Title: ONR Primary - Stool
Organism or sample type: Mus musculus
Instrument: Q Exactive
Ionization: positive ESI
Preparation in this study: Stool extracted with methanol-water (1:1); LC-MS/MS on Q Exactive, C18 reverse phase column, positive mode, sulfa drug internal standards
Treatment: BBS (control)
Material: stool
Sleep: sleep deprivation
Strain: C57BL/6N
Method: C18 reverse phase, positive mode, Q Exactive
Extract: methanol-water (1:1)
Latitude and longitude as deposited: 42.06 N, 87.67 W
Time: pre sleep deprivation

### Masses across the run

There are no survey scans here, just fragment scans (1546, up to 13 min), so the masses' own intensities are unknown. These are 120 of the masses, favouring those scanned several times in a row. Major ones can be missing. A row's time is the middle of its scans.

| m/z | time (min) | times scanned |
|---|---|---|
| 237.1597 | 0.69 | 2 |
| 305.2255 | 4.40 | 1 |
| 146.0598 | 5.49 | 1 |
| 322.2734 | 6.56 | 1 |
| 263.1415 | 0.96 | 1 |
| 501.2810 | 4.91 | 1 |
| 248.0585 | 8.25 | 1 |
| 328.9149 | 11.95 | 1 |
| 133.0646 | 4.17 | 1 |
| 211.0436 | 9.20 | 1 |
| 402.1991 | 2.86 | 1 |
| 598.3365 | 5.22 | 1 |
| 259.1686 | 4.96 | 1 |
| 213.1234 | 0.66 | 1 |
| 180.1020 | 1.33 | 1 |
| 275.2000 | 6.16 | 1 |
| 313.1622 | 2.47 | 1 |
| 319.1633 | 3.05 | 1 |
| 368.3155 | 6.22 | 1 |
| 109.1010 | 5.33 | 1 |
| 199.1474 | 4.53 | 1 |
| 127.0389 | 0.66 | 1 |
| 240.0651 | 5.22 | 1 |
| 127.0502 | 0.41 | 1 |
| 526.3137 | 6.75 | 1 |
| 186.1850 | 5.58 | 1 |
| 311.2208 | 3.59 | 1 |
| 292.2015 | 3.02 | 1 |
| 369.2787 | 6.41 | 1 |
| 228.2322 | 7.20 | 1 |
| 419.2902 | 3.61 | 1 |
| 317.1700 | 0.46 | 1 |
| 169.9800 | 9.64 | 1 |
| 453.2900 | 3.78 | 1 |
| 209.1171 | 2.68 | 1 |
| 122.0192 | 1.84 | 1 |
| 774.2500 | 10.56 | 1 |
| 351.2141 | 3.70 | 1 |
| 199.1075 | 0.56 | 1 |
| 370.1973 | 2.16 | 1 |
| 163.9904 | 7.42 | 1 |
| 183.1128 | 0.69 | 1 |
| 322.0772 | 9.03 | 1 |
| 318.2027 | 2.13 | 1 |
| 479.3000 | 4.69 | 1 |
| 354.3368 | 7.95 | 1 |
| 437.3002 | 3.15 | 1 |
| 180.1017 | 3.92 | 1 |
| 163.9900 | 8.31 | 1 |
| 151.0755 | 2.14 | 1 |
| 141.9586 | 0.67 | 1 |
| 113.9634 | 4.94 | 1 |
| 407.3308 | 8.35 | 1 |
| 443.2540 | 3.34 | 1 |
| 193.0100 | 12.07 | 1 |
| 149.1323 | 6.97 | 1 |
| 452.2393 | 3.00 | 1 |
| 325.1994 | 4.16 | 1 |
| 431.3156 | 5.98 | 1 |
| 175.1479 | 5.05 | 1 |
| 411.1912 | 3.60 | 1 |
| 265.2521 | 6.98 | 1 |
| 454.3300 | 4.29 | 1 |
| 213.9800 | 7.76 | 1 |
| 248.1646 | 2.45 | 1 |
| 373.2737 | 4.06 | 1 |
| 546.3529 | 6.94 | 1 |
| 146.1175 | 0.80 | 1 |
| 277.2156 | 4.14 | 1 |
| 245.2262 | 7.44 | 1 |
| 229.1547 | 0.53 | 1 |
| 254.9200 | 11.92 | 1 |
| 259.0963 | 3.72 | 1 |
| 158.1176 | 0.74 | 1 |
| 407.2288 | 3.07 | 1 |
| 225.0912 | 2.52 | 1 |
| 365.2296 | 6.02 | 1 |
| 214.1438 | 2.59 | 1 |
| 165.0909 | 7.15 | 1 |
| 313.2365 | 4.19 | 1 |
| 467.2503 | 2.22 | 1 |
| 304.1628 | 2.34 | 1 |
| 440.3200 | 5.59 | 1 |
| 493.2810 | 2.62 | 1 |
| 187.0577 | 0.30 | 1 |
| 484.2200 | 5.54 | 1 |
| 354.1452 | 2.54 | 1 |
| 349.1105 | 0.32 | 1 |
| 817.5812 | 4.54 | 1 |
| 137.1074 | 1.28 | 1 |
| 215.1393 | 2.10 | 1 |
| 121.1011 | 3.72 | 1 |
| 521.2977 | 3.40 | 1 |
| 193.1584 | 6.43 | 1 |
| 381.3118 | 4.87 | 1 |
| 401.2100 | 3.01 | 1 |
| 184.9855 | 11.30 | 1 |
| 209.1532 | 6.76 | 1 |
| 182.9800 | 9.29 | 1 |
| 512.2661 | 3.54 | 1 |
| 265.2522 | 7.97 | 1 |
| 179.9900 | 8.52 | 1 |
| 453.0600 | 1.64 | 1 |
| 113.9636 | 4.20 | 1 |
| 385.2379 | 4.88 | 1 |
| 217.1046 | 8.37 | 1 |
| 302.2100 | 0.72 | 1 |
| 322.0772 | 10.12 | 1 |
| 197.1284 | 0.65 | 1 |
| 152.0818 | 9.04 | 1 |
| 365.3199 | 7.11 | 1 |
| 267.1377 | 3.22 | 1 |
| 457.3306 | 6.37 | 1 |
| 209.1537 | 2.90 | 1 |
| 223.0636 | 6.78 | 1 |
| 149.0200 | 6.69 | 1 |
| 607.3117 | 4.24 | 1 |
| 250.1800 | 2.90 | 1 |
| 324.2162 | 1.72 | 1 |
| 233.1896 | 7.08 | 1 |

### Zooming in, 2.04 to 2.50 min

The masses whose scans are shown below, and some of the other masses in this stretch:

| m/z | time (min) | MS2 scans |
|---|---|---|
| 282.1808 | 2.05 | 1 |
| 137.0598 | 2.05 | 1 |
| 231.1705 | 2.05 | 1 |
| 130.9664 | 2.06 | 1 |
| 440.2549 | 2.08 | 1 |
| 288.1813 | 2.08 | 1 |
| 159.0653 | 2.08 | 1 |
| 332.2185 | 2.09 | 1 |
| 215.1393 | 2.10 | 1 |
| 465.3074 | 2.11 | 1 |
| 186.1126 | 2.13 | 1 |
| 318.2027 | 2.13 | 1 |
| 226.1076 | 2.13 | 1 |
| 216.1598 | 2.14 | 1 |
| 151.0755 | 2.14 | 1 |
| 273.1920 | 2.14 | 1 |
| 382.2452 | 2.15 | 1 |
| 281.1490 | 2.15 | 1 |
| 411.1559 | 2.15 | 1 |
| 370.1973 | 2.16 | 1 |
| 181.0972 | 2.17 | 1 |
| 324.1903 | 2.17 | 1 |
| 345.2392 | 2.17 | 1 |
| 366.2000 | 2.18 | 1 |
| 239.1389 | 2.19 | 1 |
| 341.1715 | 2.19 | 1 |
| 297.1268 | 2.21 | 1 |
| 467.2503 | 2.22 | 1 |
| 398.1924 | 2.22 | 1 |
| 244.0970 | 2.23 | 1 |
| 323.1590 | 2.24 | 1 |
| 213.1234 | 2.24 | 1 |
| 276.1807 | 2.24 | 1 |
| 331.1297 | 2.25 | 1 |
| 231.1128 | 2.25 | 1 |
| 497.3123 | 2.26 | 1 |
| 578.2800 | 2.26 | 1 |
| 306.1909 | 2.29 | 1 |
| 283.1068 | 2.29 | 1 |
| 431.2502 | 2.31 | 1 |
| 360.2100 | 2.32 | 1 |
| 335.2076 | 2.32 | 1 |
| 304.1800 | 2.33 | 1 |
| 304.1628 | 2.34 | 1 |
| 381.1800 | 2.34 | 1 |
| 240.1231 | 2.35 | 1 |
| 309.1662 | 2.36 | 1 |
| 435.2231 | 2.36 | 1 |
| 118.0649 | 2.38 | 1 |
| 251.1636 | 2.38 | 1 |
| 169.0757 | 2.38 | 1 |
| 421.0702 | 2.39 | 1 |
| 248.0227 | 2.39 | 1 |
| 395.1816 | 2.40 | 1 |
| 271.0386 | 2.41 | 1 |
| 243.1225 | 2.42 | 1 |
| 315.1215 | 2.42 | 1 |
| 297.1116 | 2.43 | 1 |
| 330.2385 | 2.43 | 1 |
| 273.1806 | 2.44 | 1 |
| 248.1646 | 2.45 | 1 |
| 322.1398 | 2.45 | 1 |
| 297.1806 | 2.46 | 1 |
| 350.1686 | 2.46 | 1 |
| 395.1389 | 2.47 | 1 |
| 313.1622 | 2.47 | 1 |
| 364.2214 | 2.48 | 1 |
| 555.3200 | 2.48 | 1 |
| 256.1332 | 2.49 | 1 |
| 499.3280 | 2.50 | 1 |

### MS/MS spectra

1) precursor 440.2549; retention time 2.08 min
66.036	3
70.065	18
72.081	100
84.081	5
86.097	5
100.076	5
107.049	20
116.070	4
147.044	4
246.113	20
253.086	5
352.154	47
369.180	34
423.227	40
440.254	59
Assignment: Tentative formulas, best first: C25H34N3O4+, score 0.71. Assuming C25H34N3O4+: assigned product ions: 423.227 C25H31N2O4+, 369.180 C21H25N2O4+, 352.154 C21H22NO4+, 253.086 C16H13O3+, 246.113 C14H16NO3+, 147.044 C9H7O2+, 107.049 C7H7O+, 100.076 C5H10NO+, 86.097 C5H12N+, 84.081 C5H10N+, 72.081 C4H10N+, 70.065 C4H8N+.

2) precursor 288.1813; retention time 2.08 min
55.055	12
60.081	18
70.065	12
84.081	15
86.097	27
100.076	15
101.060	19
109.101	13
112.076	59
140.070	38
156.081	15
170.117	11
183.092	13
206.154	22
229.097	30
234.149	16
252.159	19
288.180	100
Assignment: Likely formula C14H25NO5 ([M+H]+, ion C14H26NO5+). This scan alone may not settle the call. (p = 0.72).
Fragment ions: 55.055: C4H7+ | 60.081: C3H10N+ | 70.065: C4H8N+ | 84.081: C5H10N+ | 86.097: C5H12N+ | 100.076: C5H10NO+ | 101.060: C5H9O2+ | 109.101: C8H13+ | 112.076: C6H10NO+ | 140.070: C7H10NO2+ | 156.081: C11H10N+ | 170.117: C9H16NO2+ | 206.154: C13H20NO+ | 234.149: C14H20NO2+ loss of 3 H2O | 252.159: C14H22NO3+ loss of 2 H2O | 288.180: precursor

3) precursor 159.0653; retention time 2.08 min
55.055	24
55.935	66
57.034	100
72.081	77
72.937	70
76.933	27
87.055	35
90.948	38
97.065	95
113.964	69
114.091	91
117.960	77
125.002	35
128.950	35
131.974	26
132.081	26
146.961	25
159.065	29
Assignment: Best ion formula, uncertain: C7H11O4+. This scan alone may not settle the call.

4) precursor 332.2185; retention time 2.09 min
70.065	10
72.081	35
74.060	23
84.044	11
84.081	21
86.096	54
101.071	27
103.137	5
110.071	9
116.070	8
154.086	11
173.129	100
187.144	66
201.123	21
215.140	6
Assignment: Likely formula C15H29N3O5 ([M+H]+, ion C15H30N3O5+). (p = 0.96).
Ranked candidates for C15H29N3O5 [M+H]+: 0.20 Thr-Val-Leu, CC(C)CC(NC(=O)C(NC(=O)C(N)C(C)O)C(C)C)C(=O)O | 0.14 Thr-Val-Ile, CCC(C)C(NC(=O)C(NC(=O)C(N)C(C)O)C(C)C)C(=O)O | 0.66 not listed
Fragment ions: 70.065: C4H8N+ | 72.081: C4H10N+ | 74.060: C3H8NO+ | 84.044: C4H6NO+ | 84.081: C5H10N+ | 86.096: C5H12N+ | 101.071: C4H9N2O+ | 110.071: C5H8N3+ | 116.070: C5H10NO2+ | 154.086: C8H12NO2+ | 173.129: C8H17N2O2+ | 187.144: C9H19N2O2+ | 201.123: C9H17N2O3+ | 215.140: C10H19N2O3+

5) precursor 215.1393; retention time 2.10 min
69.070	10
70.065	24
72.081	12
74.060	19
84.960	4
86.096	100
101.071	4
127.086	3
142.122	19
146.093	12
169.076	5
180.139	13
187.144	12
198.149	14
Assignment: The ion is C10H19N2O3+. (p = 1.00).
Ranked candidates for C10H18N2O3 [M+H]+: 0.12 3-butan-2-yl-6-(1-hydroxyethyl)piperazine-2,5-dione, CCC(C)C1NC(=O)C(C(C)O)NC1=O (in silico) | 0.04 CC(C)CC1NC(=O)C(C(C)O)NC1=O | 0.84 not listed
Fragment ions: 69.070: C5H9+ | 70.065: C4H8N+ | 72.081: C4H10N+ | 74.060: C3H8NO+ | 86.096: C5H12N+ | 142.122: C8H16NO+ loss of C2H3NO2 | 187.144: C9H19N2O2+ loss of CO

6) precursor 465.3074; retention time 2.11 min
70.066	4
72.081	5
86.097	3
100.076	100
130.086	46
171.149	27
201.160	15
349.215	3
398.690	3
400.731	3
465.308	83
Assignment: Likely formula C24H40N4O5 ([M+H]+, ion C24H41N4O5+). This scan alone may not settle the call. (p = 0.71).
Fragment ions: 72.081: C4H10N+ | 100.076: C5H10NO+ | 130.086: C6H12NO2+ | 171.149: C9H19N2O+ | 201.160: C10H21N2O2+ | 465.308: precursor

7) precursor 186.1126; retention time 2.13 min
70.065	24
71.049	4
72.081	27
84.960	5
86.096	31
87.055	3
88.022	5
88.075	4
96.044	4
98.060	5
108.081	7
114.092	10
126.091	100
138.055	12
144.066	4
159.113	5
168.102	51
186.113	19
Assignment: The ion is C9H16NO3+. (p = 1.00).
Fragment ions: 70.065: C4H8N+ | 72.081: C4H10N+ | 86.096: C5H12N+ | 98.060: C5H8NO+ loss of C4H8O2 | 108.081: C7H10N+ loss of C2H6O3 | 114.092: C6H12NO+ loss of C3H4O2 | 126.091: C7H12NO+ loss of C2H4O2 | 138.055: C7H8NO2+ | 168.102: C9H14NO2+ loss of H2O | 186.113: precursor

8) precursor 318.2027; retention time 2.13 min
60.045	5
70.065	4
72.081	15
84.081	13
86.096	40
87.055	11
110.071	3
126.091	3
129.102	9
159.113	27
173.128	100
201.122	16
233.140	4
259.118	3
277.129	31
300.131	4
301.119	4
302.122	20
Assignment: Likely formula C14H27N3O5 ([M+H]+, ion C14H28N3O5+). (p = 0.93). Class: Carboxylic acids and derivatives.
Ranked candidates for C14H27N3O5 [M+H]+: 0.20 Ser-Val-Ile, CCC(C)C(NC(=O)C(NC(=O)C(N)CO)C(C)C)C(=O)O | 0.15 Ser-Val-Leu, CC(C)CC(NC(=O)C(NC(=O)C(N)CO)C(C)C)C(=O)O | 0.07 Ser-Leu-Val, CC(C)CC(NC(=O)C(N)CO)C(=O)NC(C(=O)O)C(C)C | 0.58 not listed
Fragment ions: 60.045: C2H6NO+ | 70.065: C4H8N+ | 72.081: C4H10N+ | 84.081: C5H10N+ | 86.096: C5H12N+ | 87.055: C3H7N2O+ | 129.102: C6H13N2O+ | 159.113: C7H15N2O2+ | 173.128: C8H17N2O2+

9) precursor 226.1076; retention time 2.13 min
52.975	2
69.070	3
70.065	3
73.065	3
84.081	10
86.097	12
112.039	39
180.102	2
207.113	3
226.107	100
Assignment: Best ion formula, uncertain: C11H16NO4+. (p = 0.66).
Fragment ions: 69.070: C5H9+ | 70.065: C4H8N+ | 73.065: C4H9O+ | 84.081: C5H10N+ | 86.097: C5H12N+ | 112.039: C5H6NO2+ | 180.102: C10H14NO2+ loss of CH2O2 | 226.107: precursor

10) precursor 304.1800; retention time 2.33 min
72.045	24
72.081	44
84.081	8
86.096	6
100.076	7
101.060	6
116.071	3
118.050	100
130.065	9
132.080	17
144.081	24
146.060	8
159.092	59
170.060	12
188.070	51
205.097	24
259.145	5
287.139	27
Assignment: Fragments with one fitting formula: 159.092 C10H11N2+, 144.081 C10H10N+, 132.080 C9H10N+, 130.065 C9H8N+, 101.060 C5H9O2+, 100.076 C5H10NO+, 86.096 C5H12N+, 84.081 C5H10N+, 72.081 C4H10N+, 72.045 C3H6NO+. Commonly read as 159.092 (tryptophan immonium), though other structures fit.

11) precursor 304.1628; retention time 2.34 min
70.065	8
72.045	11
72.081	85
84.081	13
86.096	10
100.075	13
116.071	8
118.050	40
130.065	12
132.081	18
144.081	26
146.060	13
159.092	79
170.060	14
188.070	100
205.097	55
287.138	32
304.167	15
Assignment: Fragments with one fitting formula: 132.081 C9H10N+, 118.050 C4H8NO3+, 116.071 C5H10NO2+, 100.075 C5H10NO+, 86.096 C5H12N+, 84.081 C5H10N+, 72.081 C4H10N+, 72.045 C3H6NO+, 70.065 C4H8N+. Tentative formulas, best first: C14H23N3NaO3+, score 0.22.

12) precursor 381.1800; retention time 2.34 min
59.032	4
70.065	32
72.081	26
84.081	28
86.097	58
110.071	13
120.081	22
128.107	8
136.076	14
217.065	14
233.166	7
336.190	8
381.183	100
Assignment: Best ion formula, uncertain: C22H25N2O4+. This scan alone may not settle the call. (p = 0.80).
Ranked candidates for C22H24N2O4 [M+H]+: 0.08 CCOc1ccccc1C1NC(=O)NC(c2ccccc2)=C1C(=O)OC(C)C | 0.03 CC12CCC3c4ccc(O)c(NC(=O)c5ccno5)c4CCC3C1CCC2=O | 0.03 CC12CCC3c4cc(NC(=O)c5ccno5)c(O)cc4CCC3C1CCC2=O | 0.86 not listed
Fragment ions: 70.065: C4H8N+ | 72.081: C4H10N+ | 84.081: C5H10N+ | 86.097: C5H12N+ | 120.081: C8H10N+ | 128.107: C7H14NO+ | 136.076: C8H10NO+ | 217.065: C16H9O+ | 233.166: C14H21N2O+ | 381.183: precursor

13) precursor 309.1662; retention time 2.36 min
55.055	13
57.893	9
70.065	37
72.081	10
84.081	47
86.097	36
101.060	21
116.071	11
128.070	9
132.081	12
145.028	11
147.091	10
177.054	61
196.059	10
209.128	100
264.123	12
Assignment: Fragments with one fitting formula: 147.091 C9H11N2+, 116.071 C5H10NO2+, 101.060 C5H9O2+, 86.097 C5H12N+, 84.081 C5H10N+, 72.081 C4H10N+, 70.065 C4H8N+, 55.055 C4H7+. Commonly read as 86.097 (leucine or isoleucine immonium), 84.081 (lysine or pipecolate immonium), 70.065 (proline immonium), though other structures fit. Tentative formulas, best first: C13H21N6O3+, score 0.14.

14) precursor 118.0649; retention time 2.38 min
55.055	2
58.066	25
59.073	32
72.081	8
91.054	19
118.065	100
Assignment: The ion is C8H8N+.

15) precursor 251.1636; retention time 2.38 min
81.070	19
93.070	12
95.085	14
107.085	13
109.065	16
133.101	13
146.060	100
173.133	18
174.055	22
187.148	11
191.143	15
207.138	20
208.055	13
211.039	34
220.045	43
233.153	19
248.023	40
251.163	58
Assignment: The ion is C15H23O3+. This scan alone may not settle the call. Some main peaks are unassigned, so the spectrum may be mixed.

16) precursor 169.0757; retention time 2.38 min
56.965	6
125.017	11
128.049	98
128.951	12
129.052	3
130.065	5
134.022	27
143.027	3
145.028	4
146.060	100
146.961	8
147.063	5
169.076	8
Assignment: Reads as calcium adduct ion (CaC5H13N4+). (p = 0.74)

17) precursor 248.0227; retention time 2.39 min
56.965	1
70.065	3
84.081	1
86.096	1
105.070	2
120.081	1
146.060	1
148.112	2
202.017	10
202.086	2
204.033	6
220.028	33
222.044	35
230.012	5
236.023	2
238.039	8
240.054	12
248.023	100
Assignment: Reads as calcium adduct ion (CaC10H10NO4+). (p = 0.82)

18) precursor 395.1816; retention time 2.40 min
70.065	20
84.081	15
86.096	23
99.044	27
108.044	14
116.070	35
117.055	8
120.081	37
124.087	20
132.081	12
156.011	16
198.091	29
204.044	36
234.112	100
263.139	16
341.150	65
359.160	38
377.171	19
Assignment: Likely formula C19H26N2O7 ([M+H]+, ion C19H27N2O7+). This scan alone may not settle the call. (p = 0.84).
Fragment ions: 70.065: C4H8N+ | 84.081: C5H10N+ | 86.096: C5H12N+ | 99.044: C5H7O2+ | 108.044: C6H6NO+ | 116.070: C5H10NO2+ | 117.055: C5H9O3+ | 120.081: C8H10N+ | 132.081: C9H10N+ | 198.091: C13H12NO+ | 234.112: C13H16NO3+ | 263.139: C14H19N2O3+ | 341.150: C19H21N2O4+ loss of 3 H2O | 359.160: C19H23N2O5+ loss of 2 H2O | 377.171: C19H25N2O6+ loss of H2O

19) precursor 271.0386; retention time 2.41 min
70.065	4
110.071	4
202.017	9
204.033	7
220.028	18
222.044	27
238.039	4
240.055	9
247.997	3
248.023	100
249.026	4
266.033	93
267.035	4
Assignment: Likely metal adduct ion. (p = 0.66)

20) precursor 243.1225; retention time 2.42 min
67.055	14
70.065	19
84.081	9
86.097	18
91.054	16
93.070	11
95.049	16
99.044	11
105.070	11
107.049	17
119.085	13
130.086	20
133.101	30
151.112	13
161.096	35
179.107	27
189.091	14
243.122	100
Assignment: Precursor loses 3 H2O to 189.091, CH2O2 + H2O to 179.107. Fragments with one fitting formula: 151.112 C10H15O+, 133.101 C10H13+, 119.085 C9H11+, 107.049 C7H7O+, 105.070 C8H9+, 99.044 C5H7O2+, 95.049 C6H7O+, 93.070 C7H9+, 91.054 C7H7+, 86.097 C5H12N+, 84.081 C5H10N+, 70.065 C4H8N+, 67.055 C5H7+. Commonly read as 91.054 (benzyl or tropylium), 86.097 (leucine or isoleucine immonium), 84.081 (lysine or pipecolate immonium), though other structures fit.

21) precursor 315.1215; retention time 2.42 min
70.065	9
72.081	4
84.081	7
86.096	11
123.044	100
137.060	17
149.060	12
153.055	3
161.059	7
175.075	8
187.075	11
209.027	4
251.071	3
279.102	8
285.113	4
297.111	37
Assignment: Precursor loses H2O to 297.111. Fragments with one fitting formula: 123.044 C7H7O2+, 86.096 C5H12N+, 84.081 C5H10N+, 70.065 C4H8N+. Tentative formulas, best first: C13H20ClN4O3+, score 0.18.

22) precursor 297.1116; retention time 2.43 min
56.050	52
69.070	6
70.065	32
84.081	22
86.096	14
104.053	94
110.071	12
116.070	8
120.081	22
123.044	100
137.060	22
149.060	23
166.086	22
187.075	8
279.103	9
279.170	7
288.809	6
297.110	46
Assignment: Fragments with one fitting formula: 137.060 C8H9O2+, 123.044 C7H7O2+, 120.081 C8H10N+, 116.070 C5H10NO2+, 110.071 C5H8N3+, 86.096 C5H12N+, 84.081 C5H10N+, 70.065 C4H8N+, 69.070 C5H9+, 56.050 C3H6N+. Commonly read as 120.081 (phenylalanine immonium), 84.081 (lysine or pipecolate immonium), 70.065 (proline immonium), though other structures fit. Tentative formulas, best first: C11H17N6O2S+, score 0.27; C10H21N2O6S+, score 0.09.

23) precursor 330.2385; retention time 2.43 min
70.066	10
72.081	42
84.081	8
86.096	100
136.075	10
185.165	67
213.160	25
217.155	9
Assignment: Likely formula C16H31N3O4 ([M+H]+, ion C16H32N3O4+). (p = 0.99). Class: Polypeptides.
Ranked candidates for C16H31N3O4 [M+H]+: 0.11 Leu-Val-Val, CC(C)CC(N)C(=O)NC(C(=O)NC(C(=O)O)C(C)C)C(C)C | 0.05 Ile-Val-Val, CCC(C)C(N)C(=O)NC(C(=O)NC(C(=O)O)C(C)C)C(C)C | 0.05 Val-Ile-Val, CCC(C)C(NC(=O)C(N)C(C)C)C(=O)NC(C(=O)O)C(C)C | 0.03 Val-Leu-Val, CC(C)CC(NC(=O)C(N)C(C)C)C(=O)NC(C(=O)O)C(C)C | 0.76 not listed
Fragment ions: 70.066: C4H8N+ | 72.081: C4H10N+ | 84.081: C5H10N+ | 86.096: C5H12N+ | 136.075: C8H10NO+ | 185.165: C10H21N2O+ | 213.160: C11H21N2O2+ | 217.155: C10H21N2O3+

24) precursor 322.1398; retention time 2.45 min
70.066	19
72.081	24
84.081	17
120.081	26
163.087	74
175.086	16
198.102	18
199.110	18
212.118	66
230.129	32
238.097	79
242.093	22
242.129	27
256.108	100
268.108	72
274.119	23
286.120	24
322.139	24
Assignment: Likely formula C15H19N3O5 ([M+H]+, ion C15H20N3O5+). (p = 0.80).
Ranked candidates for C15H19N3O5 [M+H]+: 0.11 N#CC(CO)Cc1ccc(N2CCCC(O)C2)c([N+](=O)[O-])c1O (in silico) | 0.89 not listed
Fragment ions: 70.066: C4H8N+ | 72.081: C4H10N+ | 84.081: C5H10N+ | 120.081: C8H10N+ | 163.087: C9H11N2O+ | 175.086: C10H11N2O+ | 198.102: C12H12N3+ | 199.110: C12H13N3+• | 212.118: C13H14N3+ | 230.129: C13H16N3O+ loss of C2H4O4 | 238.097: C14H12N3O+ | 242.093: C13H12N3O2+ | 242.129: C14H16N3O+ loss of CH4O4 | 256.108: C14H14N3O2+ | 268.108: C15H14N3O2+ loss of 3 H2O | 274.119: C14H16N3O3+ loss of CH4O2 | 322.139: precursor

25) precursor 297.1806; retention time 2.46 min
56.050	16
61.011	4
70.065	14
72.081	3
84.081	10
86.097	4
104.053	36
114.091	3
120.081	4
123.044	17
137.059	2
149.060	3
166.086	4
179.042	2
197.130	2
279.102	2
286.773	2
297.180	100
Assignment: Likely formula C15H24N2O4 ([M+H]+, ion C15H25N2O4+). This scan alone may not settle the call. (p = 0.78).
Fragment ions: 56.050: C3H6N+ | 70.065: C4H8N+ | 72.081: C4H10N+ | 84.081: C5H10N+ | 86.097: C5H12N+ | 114.091: C6H12NO+ | 120.081: C8H10N+ | 123.044: C7H7O2+ | 137.059: C8H9O2+ | 149.060: C9H9O2+ | 166.086: C9H12NO2+ | 297.180: precursor

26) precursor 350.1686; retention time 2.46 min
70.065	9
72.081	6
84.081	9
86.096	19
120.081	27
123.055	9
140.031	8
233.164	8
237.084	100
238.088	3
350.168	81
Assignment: Likely formula C15H25N3O5 ([M+Na]+, ion C15H25N3NaO5+). (p = 0.86).
Fragment ions: 70.065: C4H8N+ | 72.081: C4H10N+ | 84.081: C5H10N+ | 86.096: C5H12N+ | 120.081: C8H10N+ | 123.055: C6H7N2O+ | 140.031: C4H7NNaO3+ | 233.164: C14H21N2O+ | 237.084: C9H14N2NaO4+ | 350.168: precursor

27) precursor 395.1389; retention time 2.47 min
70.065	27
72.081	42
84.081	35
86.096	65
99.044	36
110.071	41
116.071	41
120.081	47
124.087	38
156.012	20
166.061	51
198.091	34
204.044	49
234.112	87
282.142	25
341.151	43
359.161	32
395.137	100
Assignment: Likely formula C17H22N4O5S ([M+H]+, ion C17H23N4O5S+). (p = 0.82). Class: Benzene and substituted derivatives. This scan alone may not settle the call.
Fragment ions: 70.065: C4H8N+ | 72.081: C4H10N+ | 84.081: C5H10N+ | 86.096: C5H12N+ | 99.044: C5H7O2+ | 110.071: C5H8N3+ | 116.071: C5H10NO2+ | 120.081: C8H10N+ | 124.087: C6H10N3+ | 156.012: C6H6NO2S+ | 166.061: C7H8N3O2+ | 234.112: C13H16NO3+ | 395.137: precursor

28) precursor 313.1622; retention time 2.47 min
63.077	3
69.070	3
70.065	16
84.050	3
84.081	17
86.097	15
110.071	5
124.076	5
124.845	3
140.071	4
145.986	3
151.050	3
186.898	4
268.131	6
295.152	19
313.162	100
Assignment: Precursor loses H2O to 295.152. Fragments with one fitting formula: 140.071 C7H10NO2+, 124.076 C7H10NO+, 110.071 C5H8N3+, 86.097 C5H12N+, 84.081 C5H10N+, 70.065 C4H8N+, 69.070 C5H9+. Commonly read as 110.071 (histidine immonium), 86.097 (leucine or isoleucine immonium), 84.081 (lysine or pipecolate immonium), though other structures fit. Tentative formulas, best first: C12H21N6O4+, score 0.21.

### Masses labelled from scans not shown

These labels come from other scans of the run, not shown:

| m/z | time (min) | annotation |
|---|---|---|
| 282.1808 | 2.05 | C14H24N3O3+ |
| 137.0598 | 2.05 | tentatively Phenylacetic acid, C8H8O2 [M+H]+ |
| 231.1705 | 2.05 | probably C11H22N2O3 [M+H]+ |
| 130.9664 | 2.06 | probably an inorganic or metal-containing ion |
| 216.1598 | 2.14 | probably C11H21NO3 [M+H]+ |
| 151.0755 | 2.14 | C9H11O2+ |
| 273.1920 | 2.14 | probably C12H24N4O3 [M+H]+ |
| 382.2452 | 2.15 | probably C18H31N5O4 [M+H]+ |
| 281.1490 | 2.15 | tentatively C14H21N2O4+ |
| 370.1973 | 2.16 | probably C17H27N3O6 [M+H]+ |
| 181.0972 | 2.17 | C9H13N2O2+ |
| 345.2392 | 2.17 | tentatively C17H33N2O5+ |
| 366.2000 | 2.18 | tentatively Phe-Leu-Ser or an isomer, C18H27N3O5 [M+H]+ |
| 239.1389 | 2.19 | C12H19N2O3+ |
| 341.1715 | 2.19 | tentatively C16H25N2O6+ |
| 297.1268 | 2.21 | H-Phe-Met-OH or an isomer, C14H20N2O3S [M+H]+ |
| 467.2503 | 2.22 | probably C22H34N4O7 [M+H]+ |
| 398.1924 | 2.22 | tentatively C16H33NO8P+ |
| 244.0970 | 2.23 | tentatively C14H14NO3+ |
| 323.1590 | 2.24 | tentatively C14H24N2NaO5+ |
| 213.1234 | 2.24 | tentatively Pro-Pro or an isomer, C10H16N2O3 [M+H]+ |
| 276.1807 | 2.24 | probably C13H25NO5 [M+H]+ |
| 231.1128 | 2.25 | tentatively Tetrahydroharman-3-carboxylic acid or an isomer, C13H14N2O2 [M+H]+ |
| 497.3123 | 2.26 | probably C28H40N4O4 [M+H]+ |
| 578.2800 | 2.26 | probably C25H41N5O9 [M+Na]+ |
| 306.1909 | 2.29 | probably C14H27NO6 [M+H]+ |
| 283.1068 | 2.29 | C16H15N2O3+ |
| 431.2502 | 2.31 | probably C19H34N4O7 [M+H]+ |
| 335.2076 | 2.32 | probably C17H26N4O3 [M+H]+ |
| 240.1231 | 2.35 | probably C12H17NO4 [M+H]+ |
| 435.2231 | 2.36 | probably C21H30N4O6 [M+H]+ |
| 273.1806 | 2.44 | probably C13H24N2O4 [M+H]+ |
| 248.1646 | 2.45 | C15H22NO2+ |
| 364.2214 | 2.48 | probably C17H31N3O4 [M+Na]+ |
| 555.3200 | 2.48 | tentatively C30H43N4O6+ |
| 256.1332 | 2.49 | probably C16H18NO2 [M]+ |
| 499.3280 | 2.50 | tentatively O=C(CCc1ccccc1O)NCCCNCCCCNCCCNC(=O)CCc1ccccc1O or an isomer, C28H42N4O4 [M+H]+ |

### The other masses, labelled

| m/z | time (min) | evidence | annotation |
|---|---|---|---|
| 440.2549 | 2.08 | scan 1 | no label |
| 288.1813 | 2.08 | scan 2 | probably C14H25NO5 [M+H]+ |
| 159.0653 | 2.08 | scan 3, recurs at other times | tentatively C7H11O4+ (perhaps background, or a peak's tail) |
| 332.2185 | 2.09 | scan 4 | probably C15H29N3O5 [M+H]+ |
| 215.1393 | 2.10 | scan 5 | C10H19N2O3+ |
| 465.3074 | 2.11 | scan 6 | probably C24H40N4O5 [M+H]+ |
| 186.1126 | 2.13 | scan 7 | C9H16NO3+ |
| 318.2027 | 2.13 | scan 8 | probably C14H27N3O5 [M+H]+ |
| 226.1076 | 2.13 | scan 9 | tentatively C11H16NO4+ |
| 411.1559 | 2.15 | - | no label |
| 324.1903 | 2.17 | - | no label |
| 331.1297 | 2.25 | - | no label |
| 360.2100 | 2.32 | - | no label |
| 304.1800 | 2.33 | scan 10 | no label |
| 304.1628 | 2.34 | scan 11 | no label |
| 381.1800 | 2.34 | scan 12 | tentatively C22H25N2O4+ |
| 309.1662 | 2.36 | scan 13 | no label |
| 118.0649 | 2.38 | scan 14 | probably C8H8N+ |
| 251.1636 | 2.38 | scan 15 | probably C15H23O3+ (the spectrum may be mixed) |
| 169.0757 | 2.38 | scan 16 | probably a calcium adduct ion |
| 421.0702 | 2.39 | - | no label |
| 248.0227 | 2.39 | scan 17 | probably a calcium adduct ion |
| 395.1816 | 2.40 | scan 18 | probably C19H26N2O7 [M+H]+ |
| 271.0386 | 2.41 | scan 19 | probably a metal adduct ion |
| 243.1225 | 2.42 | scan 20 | no label |
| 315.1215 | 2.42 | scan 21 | no label |
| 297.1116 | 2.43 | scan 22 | no label |
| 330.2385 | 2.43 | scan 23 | probably C16H31N3O4 [M+H]+ |
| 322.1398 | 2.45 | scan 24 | probably C15H19N3O5 [M+H]+ |
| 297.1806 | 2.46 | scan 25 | probably C15H24N2O4 [M+H]+ |
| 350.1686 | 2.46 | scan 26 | probably C15H25N3O5 [M+Na]+ |
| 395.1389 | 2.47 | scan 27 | probably C17H22N4O5S [M+H]+ |
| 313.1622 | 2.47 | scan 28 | no label |